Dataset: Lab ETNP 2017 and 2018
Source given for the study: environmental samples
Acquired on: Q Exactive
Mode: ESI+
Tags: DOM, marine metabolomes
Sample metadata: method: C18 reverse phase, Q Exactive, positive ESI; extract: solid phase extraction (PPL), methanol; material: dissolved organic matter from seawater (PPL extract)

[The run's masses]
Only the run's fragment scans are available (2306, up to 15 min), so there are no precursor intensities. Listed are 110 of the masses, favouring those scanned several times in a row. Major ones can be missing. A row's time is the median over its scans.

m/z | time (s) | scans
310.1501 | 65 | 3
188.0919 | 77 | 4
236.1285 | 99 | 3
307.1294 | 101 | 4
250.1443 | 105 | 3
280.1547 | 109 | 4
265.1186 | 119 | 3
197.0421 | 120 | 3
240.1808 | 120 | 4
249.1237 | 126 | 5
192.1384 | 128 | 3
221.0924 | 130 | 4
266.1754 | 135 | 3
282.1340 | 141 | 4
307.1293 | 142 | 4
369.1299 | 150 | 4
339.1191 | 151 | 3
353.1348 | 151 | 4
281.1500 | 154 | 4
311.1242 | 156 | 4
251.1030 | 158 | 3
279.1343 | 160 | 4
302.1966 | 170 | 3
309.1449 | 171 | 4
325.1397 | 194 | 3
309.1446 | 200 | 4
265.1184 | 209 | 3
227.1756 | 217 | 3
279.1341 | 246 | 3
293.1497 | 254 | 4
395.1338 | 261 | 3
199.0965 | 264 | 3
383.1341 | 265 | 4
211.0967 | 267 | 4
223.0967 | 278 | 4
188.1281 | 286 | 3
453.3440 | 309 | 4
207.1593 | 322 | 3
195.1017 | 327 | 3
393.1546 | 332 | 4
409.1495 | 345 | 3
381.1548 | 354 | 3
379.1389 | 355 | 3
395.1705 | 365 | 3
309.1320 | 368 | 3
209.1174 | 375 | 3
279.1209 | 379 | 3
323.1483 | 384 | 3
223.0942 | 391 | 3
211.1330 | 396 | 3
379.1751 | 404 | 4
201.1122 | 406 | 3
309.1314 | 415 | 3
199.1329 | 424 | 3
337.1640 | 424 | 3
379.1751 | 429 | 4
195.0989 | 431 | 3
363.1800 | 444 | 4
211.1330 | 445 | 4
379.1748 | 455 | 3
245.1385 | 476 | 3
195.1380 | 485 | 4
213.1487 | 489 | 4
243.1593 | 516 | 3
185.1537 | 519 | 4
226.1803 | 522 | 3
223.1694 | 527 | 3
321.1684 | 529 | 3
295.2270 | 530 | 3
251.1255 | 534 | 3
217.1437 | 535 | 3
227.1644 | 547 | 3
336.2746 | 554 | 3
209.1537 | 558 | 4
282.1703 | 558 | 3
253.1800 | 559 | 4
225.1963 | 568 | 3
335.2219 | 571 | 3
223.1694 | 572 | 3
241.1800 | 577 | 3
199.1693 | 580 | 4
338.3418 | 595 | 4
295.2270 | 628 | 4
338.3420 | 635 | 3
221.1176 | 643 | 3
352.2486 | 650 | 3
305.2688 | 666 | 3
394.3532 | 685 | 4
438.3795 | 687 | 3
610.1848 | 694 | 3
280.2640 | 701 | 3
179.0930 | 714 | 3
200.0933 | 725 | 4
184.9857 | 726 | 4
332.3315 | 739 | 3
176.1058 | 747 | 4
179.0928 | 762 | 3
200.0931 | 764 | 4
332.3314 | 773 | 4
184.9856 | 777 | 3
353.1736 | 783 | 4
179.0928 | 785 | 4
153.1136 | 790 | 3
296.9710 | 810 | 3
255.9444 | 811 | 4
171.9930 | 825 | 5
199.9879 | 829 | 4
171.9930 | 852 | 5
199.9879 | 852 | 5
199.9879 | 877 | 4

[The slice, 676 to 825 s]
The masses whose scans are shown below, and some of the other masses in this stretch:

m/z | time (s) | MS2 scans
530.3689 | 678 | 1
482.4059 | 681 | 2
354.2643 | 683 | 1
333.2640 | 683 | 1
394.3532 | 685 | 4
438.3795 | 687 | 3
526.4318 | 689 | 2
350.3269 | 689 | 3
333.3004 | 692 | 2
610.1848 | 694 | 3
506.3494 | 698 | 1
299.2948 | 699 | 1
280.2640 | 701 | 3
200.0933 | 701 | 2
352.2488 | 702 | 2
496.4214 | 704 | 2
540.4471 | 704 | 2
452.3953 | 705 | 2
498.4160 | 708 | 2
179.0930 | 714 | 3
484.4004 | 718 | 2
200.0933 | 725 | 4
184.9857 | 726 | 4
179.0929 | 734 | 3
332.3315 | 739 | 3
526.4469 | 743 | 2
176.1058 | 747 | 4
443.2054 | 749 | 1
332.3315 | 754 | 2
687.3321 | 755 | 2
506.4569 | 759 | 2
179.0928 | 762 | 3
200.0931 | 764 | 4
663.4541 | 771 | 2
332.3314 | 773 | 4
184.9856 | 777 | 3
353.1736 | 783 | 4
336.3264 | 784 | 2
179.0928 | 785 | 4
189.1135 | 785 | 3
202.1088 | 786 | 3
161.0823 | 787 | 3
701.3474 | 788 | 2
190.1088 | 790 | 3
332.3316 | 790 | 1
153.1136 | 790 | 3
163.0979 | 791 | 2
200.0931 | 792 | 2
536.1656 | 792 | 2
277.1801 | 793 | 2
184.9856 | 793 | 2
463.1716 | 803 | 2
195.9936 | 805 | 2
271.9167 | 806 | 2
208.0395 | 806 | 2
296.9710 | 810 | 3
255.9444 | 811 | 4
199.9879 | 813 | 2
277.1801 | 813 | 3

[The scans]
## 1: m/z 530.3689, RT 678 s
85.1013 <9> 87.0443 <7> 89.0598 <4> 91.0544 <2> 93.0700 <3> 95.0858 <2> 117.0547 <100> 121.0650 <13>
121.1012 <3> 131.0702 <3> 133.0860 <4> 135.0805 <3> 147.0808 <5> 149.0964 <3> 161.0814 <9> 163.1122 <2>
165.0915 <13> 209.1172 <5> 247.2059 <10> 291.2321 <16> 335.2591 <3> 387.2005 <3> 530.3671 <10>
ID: [M+NH4]+ of C28H48O8; a weak lead is CCCCCCCCCc1ccc(OCCOCCOCCOCCOCCOCC(=O)OC)cc1 or something close to it.
Chance of each structure for C28H48O8 [M+NH4]+:
- CCCCCCCCCc1ccc(OCCOCCOCCOCCOCCOCC(=O)OC)cc1 0.27
- CCCCCCC(C)(C)c1ccc(OCCOCCOCCOCCOCCOCC(=O)OC)cc1 (in silico) 0.09
- none of these 0.64
Peak formulas, by exact mass:
- 85.1013 C6H13+
- 87.0443 C4H7O2+
- 117.0547 C5H9O3+
- 121.0650 C8H9O+
- 147.0808 C10H11O+
- 161.0814 C7H13O4+
- 165.0915 C10H13O2+
- 209.1172 C12H17O3+
- 247.2059 C17H27O+
- 291.2321 C19H31O2+
- 530.3671 C28H52NO8+ (precursor)

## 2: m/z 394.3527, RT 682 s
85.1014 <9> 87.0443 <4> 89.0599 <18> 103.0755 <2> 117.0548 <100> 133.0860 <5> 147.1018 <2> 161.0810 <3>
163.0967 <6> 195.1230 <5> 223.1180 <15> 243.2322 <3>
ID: Likely formula C21H44O5 ([M+NH4]+, ion C21H48NO5+). Likely class: Organooxygen compounds. A better scan would help confirm this.
Chance of each structure for C21H44O5 [M+NH4]+:
- 2-[2-[2-(2-tridecoxyethoxy)ethoxy]ethoxy]ethanol, CCCCCCCCCCCCCOCCOCCOCCOCCO 0.10
- 2-[2-[2-(2-tridecan-7-yloxyethoxy)ethoxy]ethoxy]ethanol, CCCCCCC(CCCCCC)OCCOCCOCCOCCO 0.05
- CCCCCCCCCCCC(C)OCCOCCOCCOCCO (in silico) 0.04
- none of these 0.81
Peak formulas, by exact mass:
- 85.1014 C6H13+
- 87.0443 C4H7O2+
- 117.0548 C5H9O3+
- 163.0967 C7H15O4+
- 195.1230 C8H19O5+ (C13H29N lost)

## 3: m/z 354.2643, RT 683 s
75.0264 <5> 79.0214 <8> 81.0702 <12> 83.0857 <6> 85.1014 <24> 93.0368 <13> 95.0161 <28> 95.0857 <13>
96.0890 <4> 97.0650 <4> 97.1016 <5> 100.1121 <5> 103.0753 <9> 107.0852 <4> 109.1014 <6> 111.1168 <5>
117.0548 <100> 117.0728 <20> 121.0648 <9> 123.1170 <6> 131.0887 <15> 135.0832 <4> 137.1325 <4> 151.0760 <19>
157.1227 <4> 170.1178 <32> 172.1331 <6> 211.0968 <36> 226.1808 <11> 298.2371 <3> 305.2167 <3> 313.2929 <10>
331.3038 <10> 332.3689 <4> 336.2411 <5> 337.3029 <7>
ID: Candidate ion formulas, none certain: C20H36NO4+ 0.55. If C20H36NO4+: fragment formulas: 226.1808 C13H24NO2+, 211.0968 C11H15O4+, 172.1331 C9H18NO2+, 170.1178 C9H16NO2+, 151.0760 C9H11O2+, 137.1325 C10H17+, 123.1170 C9H15+, 121.0648 C8H9O+, 117.0548 C5H9O3+, 111.1168 C8H15+, 109.1014 C8H13+, 107.0852 C8H11+, 103.0753 C5H11O2+, 97.1016 C7H13+, 95.0857 C7H11+, 85.1014 C6H13+, 83.0857 C6H11+, 81.0702 C6H9+.

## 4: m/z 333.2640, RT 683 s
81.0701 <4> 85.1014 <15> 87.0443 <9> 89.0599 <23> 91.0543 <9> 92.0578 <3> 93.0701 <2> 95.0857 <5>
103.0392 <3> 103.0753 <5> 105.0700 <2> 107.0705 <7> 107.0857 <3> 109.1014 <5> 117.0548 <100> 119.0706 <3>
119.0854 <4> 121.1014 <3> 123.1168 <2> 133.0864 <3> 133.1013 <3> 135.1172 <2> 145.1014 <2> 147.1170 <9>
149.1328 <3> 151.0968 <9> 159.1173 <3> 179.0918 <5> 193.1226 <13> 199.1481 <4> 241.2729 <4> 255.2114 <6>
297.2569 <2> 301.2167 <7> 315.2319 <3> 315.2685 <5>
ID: Likely formula C18H36O5 ([M+H]+, ion C18H37O5+).
Peak formulas, by exact mass:
- 81.0701 C6H9+
- 85.1014 C6H13+
- 87.0443 C4H7O2+
- 91.0543 C7H7+
- 95.0857 C7H11+
- 103.0753 C5H11O2+
- 107.0705 C4H11O3+
- 109.1014 C8H13+
- 117.0548 C5H9O3+
- 147.1170 C11H15+
- 151.0968 C6H15O4+ (C12H22O lost)
- 179.0918 C7H15O5+ (C11H22 lost)

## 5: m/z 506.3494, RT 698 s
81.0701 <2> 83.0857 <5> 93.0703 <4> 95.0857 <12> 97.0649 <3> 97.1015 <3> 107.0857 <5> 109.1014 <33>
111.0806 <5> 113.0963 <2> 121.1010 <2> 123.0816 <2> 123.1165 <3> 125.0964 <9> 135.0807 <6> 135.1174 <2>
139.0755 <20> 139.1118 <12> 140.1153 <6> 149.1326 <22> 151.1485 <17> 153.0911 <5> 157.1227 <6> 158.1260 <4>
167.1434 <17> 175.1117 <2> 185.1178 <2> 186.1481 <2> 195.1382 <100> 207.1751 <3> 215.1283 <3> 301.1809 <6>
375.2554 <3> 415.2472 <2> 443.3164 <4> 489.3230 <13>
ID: Likely formula C29H44O6 ([M+NH4]+, ion C29H48NO6+).
Peak formulas, by exact mass:
- 83.0857 C6H11+
- 93.0703 C7H9+
- 95.0857 C7H11+
- 107.0857 C8H11+
- 109.1014 C8H13+
- 111.0806 C7H11O+
- 125.0964 C8H13O+
- 135.0807 C9H11O+
- 139.0755 C8H11O2+
- 139.1118 C9H15O+
- 149.1326 C11H17+
- 151.1485 C11H19+
- 153.0911 C9H13O2+
- 157.1227 C9H17O2+
- 167.1434 C11H19O+
- 195.1382 C12H19O2+
- 301.1809 C19H25O3+
- 443.3164 C28H43O4+ (CH5NO2 lost)
- 489.3230 C29H45O6+ (NH3 lost)

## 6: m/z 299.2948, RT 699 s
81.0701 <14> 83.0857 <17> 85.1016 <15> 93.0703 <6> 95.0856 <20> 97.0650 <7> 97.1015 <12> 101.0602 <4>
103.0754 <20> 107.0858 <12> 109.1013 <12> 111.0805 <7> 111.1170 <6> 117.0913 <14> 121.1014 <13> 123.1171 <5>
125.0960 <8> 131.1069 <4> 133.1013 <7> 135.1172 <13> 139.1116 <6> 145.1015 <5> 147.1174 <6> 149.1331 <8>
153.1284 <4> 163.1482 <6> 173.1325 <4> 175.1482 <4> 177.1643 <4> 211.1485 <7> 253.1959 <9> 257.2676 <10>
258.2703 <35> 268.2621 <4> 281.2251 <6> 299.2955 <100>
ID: Ion formula C19H39O2+; adduct and structure open. Likely class: Fatty Acyls.
Peak formulas, by exact mass:
- 81.0701 C6H9+
- 83.0857 C6H11+
- 85.1016 C6H13+
- 93.0703 C7H9+
- 95.0856 C7H11+
- 97.0650 C6H9O+
- 97.1015 C7H13+
- 101.0602 C5H9O2+ (C14H30 lost)
- 103.0754 C5H11O2+ (C14H28 lost)
- 107.0858 C8H11+
- 109.1013 C8H13+
- 111.0805 C7H11O+
- 111.1170 C8H15+ (C11H24O2 lost)
- 117.0913 C6H13O2+ (C13H26 lost)
- 121.1014 C9H13+
- 123.1171 C9H15+
- 125.0960 C8H13O+
- 131.1069 C7H15O2+ (C12H24 lost)
- 135.1172 C10H15+
- 139.1116 C9H15O+
- 149.1331 C11H17+
- 153.1284 C10H17O+
- 163.1482 C12H19+
- 299.2955 C19H39O2+ (precursor)

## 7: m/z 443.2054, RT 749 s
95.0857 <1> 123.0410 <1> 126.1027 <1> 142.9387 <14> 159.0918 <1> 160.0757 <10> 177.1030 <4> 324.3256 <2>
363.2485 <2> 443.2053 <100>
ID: Precursor loses SO3 to 363.2485. Small ions: 159.0918 C10H11N2+, 126.1027 C6H12N3+.

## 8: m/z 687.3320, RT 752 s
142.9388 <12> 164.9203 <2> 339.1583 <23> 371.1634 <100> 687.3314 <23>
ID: Candidate ion formulas, none certain: C44H47O7+ 0.52. If right, neutral C44H46O7, [M+H]+. If C44H47O7+: assigned product ions: 371.1634 C25H23O3+, 339.1583 C21H23O4+.

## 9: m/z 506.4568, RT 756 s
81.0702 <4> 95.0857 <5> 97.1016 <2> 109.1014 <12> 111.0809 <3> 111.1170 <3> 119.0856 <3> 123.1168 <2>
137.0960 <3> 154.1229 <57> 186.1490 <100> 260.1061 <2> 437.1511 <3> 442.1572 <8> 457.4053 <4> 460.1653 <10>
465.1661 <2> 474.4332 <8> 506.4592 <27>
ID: Likely formula C32H59NO3 ([M+H]+, ion C32H60NO3+).
Chance of each structure for C32H59NO3 [M+H]+:
- CCCCCCCCC=CCCCCCCCCCCCC(=O)NCC1(CC(=O)OC)CCCCC1 (in silico) 0.20
- none of these 0.80
Peak formulas, by exact mass:
- 95.0857 C7H11+
- 109.1014 C8H13+
- 154.1229 C9H16NO+
- 186.1490 C10H20NO2+
- 457.4053 C31H53O2+
- 506.4592 C32H60NO3+ (precursor)

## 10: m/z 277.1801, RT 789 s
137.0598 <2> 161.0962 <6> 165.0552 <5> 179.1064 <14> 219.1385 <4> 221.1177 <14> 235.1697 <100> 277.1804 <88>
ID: Ion formula C17H25O3+; adduct and structure open.
Peak formulas, by exact mass:
- 161.0962 C11H13O+ (C6H12O2 lost)
- 165.0552 C9H9O3+ (C8H16 lost)
- 179.1064 C11H15O2+ (C6H10O lost)
- 219.1385 C14H19O2+ (C3H6O lost)
- 221.1177 C13H17O3+ (C4H8 lost)
- 235.1697 C15H23O2+ (C2H2O lost)
- 277.1804 C17H25O3+ (precursor)

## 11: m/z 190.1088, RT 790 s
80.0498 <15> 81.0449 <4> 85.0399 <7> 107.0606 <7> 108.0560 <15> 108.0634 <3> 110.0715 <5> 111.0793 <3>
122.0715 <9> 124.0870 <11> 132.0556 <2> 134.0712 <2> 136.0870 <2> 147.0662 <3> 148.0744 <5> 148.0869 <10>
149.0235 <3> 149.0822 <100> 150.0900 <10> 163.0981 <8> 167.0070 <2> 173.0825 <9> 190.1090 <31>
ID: Ion formula C9H12N5+; adduct and structure open.
Peak formulas, by exact mass:
- 80.0498 C5H6N+ (C4H6N4 lost)
- 81.0449 C4H5N2+ (C5H7N3 lost)
- 107.0606 C6H7N2+ (C3H5N3 lost)
- 108.0560 C5H6N3+ (C4H6N2 lost)
- 110.0715 C5H8N3+ (C4H4N2 lost)
- 122.0715 C6H8N3+ (C3H4N2 lost)
- 124.0870 C6H10N3+ (C3H2N2 lost)
- 148.0869 C8H10N3+ (CH2N2 lost)
- 149.0822 C7H9N4+ (C2H3N lost)
- 163.0981 C8H11N4+ (HCN lost)
- 173.0825 C9H9N4+ (NH3 lost)
- 190.1090 C9H12N5+ (precursor)

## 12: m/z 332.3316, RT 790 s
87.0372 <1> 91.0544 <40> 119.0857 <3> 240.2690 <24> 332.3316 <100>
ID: Benzyl-dimethyl-tetradecylammonium, CCCCCCCCCCCCCC[N+](C)(C)Cc1ccccc1 or a close isomer (C23H42N, [M]+). Likely class: Benzene and substituted derivatives.
Peak formulas, by exact mass:
- 91.0544 C7H7+
- 119.0857 C9H11+
- 240.2690 C16H34N+ (C7H8 lost)
- 332.3316 C23H42N+ (precursor)

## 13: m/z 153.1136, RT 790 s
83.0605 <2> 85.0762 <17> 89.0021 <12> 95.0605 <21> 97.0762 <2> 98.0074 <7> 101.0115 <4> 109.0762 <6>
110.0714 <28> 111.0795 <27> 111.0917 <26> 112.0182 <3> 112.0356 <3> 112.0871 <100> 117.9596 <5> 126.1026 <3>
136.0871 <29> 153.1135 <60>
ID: Ion formula C7H13N4+; adduct and structure open.
Peak formulas, by exact mass:
- 85.0762 C4H9N2+ (C3H4N2 lost)
- 95.0605 C5H7N2+ (C2H6N2 lost)
- 109.0762 C6H9N2+ (CH4N2 lost)
- 110.0714 C5H8N3+ (C2H5N lost)
- 111.0917 C6H11N2+ (CH2N2 lost)
- 112.0871 C5H10N3+ (C2H3N lost)
- 136.0871 C7H10N3+ (NH3 lost)
- 153.1135 C7H13N4+ (precursor)

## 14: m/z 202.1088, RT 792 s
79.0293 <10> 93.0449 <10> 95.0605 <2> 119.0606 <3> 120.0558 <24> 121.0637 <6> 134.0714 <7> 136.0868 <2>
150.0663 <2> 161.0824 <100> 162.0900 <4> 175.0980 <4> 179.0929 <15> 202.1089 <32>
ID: Ion formula C10H12N5+; adduct and structure open.
Peak formulas, by exact mass:
- 79.0293 C4H3N2+ (C6H9N3 lost)
- 93.0449 C5H5N2+ (C5H7N3 lost)
- 120.0558 C6H6N3+ (C4H6N2 lost)
- 134.0714 C7H8N3+ (C3H4N2 lost)
- 161.0824 C8H9N4+ (C2H3N lost)
- 175.0980 C9H11N4+ (HCN lost)
- 202.1089 C10H12N5+ (precursor)

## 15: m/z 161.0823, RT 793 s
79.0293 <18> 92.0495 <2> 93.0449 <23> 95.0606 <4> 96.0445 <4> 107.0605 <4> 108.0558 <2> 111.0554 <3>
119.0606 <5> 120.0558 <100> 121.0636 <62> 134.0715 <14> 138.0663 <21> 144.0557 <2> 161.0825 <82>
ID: Ion formula C8H9N4+; adduct and structure open.
Peak formulas, by exact mass:
- 79.0293 C4H3N2+ (C4H6N2 lost)
- 93.0449 C5H5N2+ (C3H4N2 lost)
- 119.0606 C7H7N2+ (CH2N2 lost)
- 120.0558 C6H6N3+ (C2H3N lost)
- 121.0636 C6H7N3+•
- 134.0715 C7H8N3+ (HCN lost)
- 161.0825 C8H9N4+ (precursor)

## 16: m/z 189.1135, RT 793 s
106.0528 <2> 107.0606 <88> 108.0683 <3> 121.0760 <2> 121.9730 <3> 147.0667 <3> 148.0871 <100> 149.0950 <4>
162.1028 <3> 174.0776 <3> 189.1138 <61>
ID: Ion formula C10H13N4+; adduct and structure open.
Peak formulas, by exact mass:
- 107.0606 C6H7N2+ (C4H6N2 lost)
- 148.0871 C8H10N3+ (C2H3N lost)
- 189.1138 C10H13N4+ (precursor)

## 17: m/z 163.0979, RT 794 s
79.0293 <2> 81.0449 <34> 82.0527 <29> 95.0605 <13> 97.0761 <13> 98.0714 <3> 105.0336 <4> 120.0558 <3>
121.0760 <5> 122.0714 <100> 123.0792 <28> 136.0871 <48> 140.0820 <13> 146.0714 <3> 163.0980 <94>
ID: Ion formula C8H11N4+; adduct and structure open.
Peak formulas, by exact mass:
- 81.0449 C4H5N2+ (C4H6N2 lost)
- 95.0605 C5H7N2+ (C3H4N2 lost)
- 97.0761 C5H9N2+ (C3H2N2 lost)
- 121.0760 C7H9N2+ (CH2N2 lost)
- 122.0714 C6H8N3+ (C2H3N lost)
- 123.0792 C6H9N3+•
- 136.0871 C7H10N3+ (HCN lost)
- 163.0980 C8H11N4+ (precursor)

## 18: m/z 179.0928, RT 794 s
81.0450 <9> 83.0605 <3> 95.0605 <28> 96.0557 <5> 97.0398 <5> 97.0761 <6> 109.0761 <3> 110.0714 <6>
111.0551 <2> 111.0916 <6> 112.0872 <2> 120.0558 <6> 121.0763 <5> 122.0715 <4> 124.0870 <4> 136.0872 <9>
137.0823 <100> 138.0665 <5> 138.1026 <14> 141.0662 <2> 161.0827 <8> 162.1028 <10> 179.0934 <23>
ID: Ion formula C8H11N4O+; adduct and structure open.
Peak formulas, by exact mass:
- 81.0450 C4H5N2+ (C4H6N2O lost)
- 95.0605 C5H7N2+ (C3H4N2O lost)
- 96.0557 C4H6N3+ (C4H5NO lost)
- 97.0398 C4H5N2O+ (C4H6N2 lost)
- 97.0761 C5H9N2+ (C3H2N2O lost)
- 110.0714 C5H8N3+ (C3H3NO lost)
- 111.0916 C6H11N2+ (C2N2O lost)
- 120.0558 C6H6N3+ (C2H5NO lost)
- 121.0763 C7H9N2+ (CH2N2O lost)
- 122.0715 C6H8N3+ (C2H3NO lost)
- 124.0870 C6H10N3+ (C2HNO lost)
- 136.0872 C7H10N3+ (HNCO lost)
- 137.0823 C6H9N4+ (C2H2O lost)
- 138.0665 C6H8N3O+ (C2H3N lost)
- 161.0827 C8H9N4+ (H2O lost)
- 179.0934 C8H11N4O+ (precursor)

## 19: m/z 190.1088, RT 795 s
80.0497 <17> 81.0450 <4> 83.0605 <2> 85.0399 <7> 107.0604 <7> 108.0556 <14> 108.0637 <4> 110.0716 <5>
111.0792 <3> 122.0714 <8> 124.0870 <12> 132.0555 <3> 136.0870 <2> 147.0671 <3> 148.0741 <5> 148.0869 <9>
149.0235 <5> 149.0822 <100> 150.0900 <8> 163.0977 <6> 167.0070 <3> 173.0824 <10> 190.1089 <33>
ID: Ion formula C9H12N5+; adduct and structure open.
Peak formulas, by exact mass:
- 80.0497 C5H6N+ (C4H6N4 lost)
- 107.0604 C6H7N2+ (C3H5N3 lost)
- 108.0556 C5H6N3+ (C4H6N2 lost)
- 110.0716 C5H8N3+ (C4H4N2 lost)
- 122.0714 C6H8N3+ (C3H4N2 lost)
- 124.0870 C6H10N3+ (C3H2N2 lost)
- 148.0869 C8H10N3+ (CH2N2 lost)
- 149.0822 C7H9N4+ (C2H3N lost)
- 163.0977 C8H11N4+ (HCN lost)
- 173.0824 C9H9N4+ (NH3 lost)
- 190.1089 C9H12N5+ (precursor)

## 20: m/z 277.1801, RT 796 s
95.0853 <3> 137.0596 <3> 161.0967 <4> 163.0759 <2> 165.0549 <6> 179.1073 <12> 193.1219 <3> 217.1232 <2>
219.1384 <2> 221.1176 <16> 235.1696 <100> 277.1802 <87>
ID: Ion formula C17H25O3+; adduct and structure open.
Chance of each structure for C17H24O3 [M+H]+:
- CC(=O)OC=C1C=C(C(C)(C)C)C(=O)C(C(C)(C)C)=C1 0.26
- (3,6-ditert-butyl-2-formylphenyl) acetate, CC(=O)Oc1c(C(C)(C)C)ccc(C(C)(C)C)c1C=O 0.03
- none of these 0.71
Peak formulas, by exact mass:
- 165.0549 C9H9O3+ (C8H16 lost)
- 179.1073 C11H15O2+ (C6H10O lost)
- 221.1176 C13H17O3+ (C4H8 lost)
- 235.1696 C15H23O2+ (C2H2O lost)
- 277.1802 C17H25O3+ (precursor)

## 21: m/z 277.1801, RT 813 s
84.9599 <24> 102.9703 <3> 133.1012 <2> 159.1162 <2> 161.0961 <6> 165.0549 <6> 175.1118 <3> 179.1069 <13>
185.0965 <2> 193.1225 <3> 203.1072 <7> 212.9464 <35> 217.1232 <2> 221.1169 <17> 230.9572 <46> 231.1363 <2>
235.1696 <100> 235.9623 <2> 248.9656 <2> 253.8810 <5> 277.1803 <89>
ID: Ion formula C17H25O3+; adduct and structure open.
Peak formulas, by exact mass:
- 161.0961 C11H13O+ (C6H12O2 lost)
- 165.0549 C9H9O3+ (C8H16 lost)
- 179.1069 C11H15O2+ (C6H10O lost)
- 203.1072 C13H15O2+ (C4H10O lost)
- 221.1169 C13H17O3+ (C4H8 lost)
- 235.1696 C15H23O2+ (C2H2O lost)
- 277.1803 C17H25O3+ (precursor)

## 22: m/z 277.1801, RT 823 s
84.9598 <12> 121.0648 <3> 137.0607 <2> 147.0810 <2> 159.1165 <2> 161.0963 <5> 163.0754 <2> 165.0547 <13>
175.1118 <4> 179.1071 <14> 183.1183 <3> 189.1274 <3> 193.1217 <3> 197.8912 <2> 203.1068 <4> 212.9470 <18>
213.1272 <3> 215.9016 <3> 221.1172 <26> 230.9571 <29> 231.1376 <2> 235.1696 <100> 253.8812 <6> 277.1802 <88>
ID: Ion formula C17H25O3+; adduct and structure open.
Peak formulas, by exact mass:
- 161.0963 C11H13O+ (C6H12O2 lost)
- 165.0547 C9H9O3+ (C8H16 lost)
- 179.1071 C11H15O2+ (C6H10O lost)
- 203.1068 C13H15O2+ (C4H10O lost)
- 221.1172 C13H17O3+ (C4H8 lost)
- 235.1696 C15H23O2+ (C2H2O lost)
- 277.1802 C17H25O3+ (precursor)

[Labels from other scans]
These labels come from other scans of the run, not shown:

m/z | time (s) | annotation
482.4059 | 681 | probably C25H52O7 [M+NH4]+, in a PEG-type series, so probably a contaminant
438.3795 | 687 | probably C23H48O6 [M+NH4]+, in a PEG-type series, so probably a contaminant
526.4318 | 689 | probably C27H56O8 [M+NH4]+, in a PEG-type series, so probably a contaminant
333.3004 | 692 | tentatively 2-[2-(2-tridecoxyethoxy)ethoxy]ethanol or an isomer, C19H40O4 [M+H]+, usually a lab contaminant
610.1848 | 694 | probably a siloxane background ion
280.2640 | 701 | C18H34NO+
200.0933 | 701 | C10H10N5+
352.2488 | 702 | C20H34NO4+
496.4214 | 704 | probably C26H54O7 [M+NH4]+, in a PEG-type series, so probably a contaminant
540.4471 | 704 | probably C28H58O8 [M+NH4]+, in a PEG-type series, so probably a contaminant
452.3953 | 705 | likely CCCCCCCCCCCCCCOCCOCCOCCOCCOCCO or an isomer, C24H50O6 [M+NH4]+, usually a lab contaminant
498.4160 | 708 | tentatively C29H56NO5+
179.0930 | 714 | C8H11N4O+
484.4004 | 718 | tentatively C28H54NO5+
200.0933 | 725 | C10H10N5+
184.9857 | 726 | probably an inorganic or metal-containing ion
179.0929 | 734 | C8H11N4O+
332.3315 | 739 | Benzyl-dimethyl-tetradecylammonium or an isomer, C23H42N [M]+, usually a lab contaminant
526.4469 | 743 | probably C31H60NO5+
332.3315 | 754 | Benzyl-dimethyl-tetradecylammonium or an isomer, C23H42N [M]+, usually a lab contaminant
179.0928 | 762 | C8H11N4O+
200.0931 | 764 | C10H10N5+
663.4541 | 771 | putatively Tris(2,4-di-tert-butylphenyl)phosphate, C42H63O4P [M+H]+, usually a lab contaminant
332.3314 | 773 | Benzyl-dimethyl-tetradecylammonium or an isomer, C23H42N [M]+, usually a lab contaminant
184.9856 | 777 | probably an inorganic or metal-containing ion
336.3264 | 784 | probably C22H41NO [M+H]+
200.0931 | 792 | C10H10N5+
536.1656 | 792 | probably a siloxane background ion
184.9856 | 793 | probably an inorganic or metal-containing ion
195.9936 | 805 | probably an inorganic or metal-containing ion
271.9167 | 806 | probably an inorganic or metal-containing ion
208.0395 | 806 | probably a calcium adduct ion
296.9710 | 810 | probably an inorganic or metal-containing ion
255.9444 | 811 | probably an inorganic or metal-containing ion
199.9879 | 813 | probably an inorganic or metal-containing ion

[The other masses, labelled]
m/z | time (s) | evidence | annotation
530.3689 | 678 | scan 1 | tentatively CCCCCCCCCc1ccc(OCCOCCOCCOCCOCCOCC(=O)OC)cc1 or an isomer, C28H48O8 [M+NH4]+, usually a lab contaminant
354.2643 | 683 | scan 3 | no label
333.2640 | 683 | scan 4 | probably C18H36O5 [M+H]+
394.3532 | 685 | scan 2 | probably C21H44O5 [M+NH4]+, in a PEG-type series, so probably a contaminant
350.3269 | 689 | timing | probably [M+NH4]+ of the molecule that gives 333.3004 (tentatively 2-[2-(2-tridecoxyethoxy)ethoxy]ethanol or an isomer), usually a lab contaminant
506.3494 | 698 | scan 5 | probably C29H44O6 [M+NH4]+
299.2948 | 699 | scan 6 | C19H39O2+
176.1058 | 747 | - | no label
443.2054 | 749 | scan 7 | no label
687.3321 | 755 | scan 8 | no label
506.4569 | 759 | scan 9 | probably C32H59NO3 [M+H]+
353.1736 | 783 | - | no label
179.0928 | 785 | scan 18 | C8H11N4O+
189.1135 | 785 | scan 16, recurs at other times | C10H13N4+ (perhaps background, or a peak's tail)
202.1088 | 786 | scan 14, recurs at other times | C10H12N5+ (perhaps background, or a peak's tail)
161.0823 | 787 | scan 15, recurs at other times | C8H9N4+ (perhaps background, or a peak's tail)
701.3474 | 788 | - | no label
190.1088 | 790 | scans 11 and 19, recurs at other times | C9H12N5+ (perhaps background, or a peak's tail)
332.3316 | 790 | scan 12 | Benzyl-dimethyl-tetradecylammonium or an isomer, C23H42N [M]+, usually a lab contaminant
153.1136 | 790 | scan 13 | C7H13N4+
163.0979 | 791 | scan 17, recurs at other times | C8H11N4+ (perhaps background, or a peak's tail)
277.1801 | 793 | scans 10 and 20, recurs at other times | C17H25O3+ (perhaps background, or a peak's tail)
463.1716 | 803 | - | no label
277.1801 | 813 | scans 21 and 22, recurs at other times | C17H25O3+ (perhaps background, or a peak's tail)

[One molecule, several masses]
- At 692 s, 2 masses probably come from one molecule, tentatively 2-[2-(2-tridecoxyethoxy)ethoxy]ethanol or an isomer (C19H40O4), usually a lab contaminant: 333.3004 [M+H]+ and 350.3269 [M+NH4]+.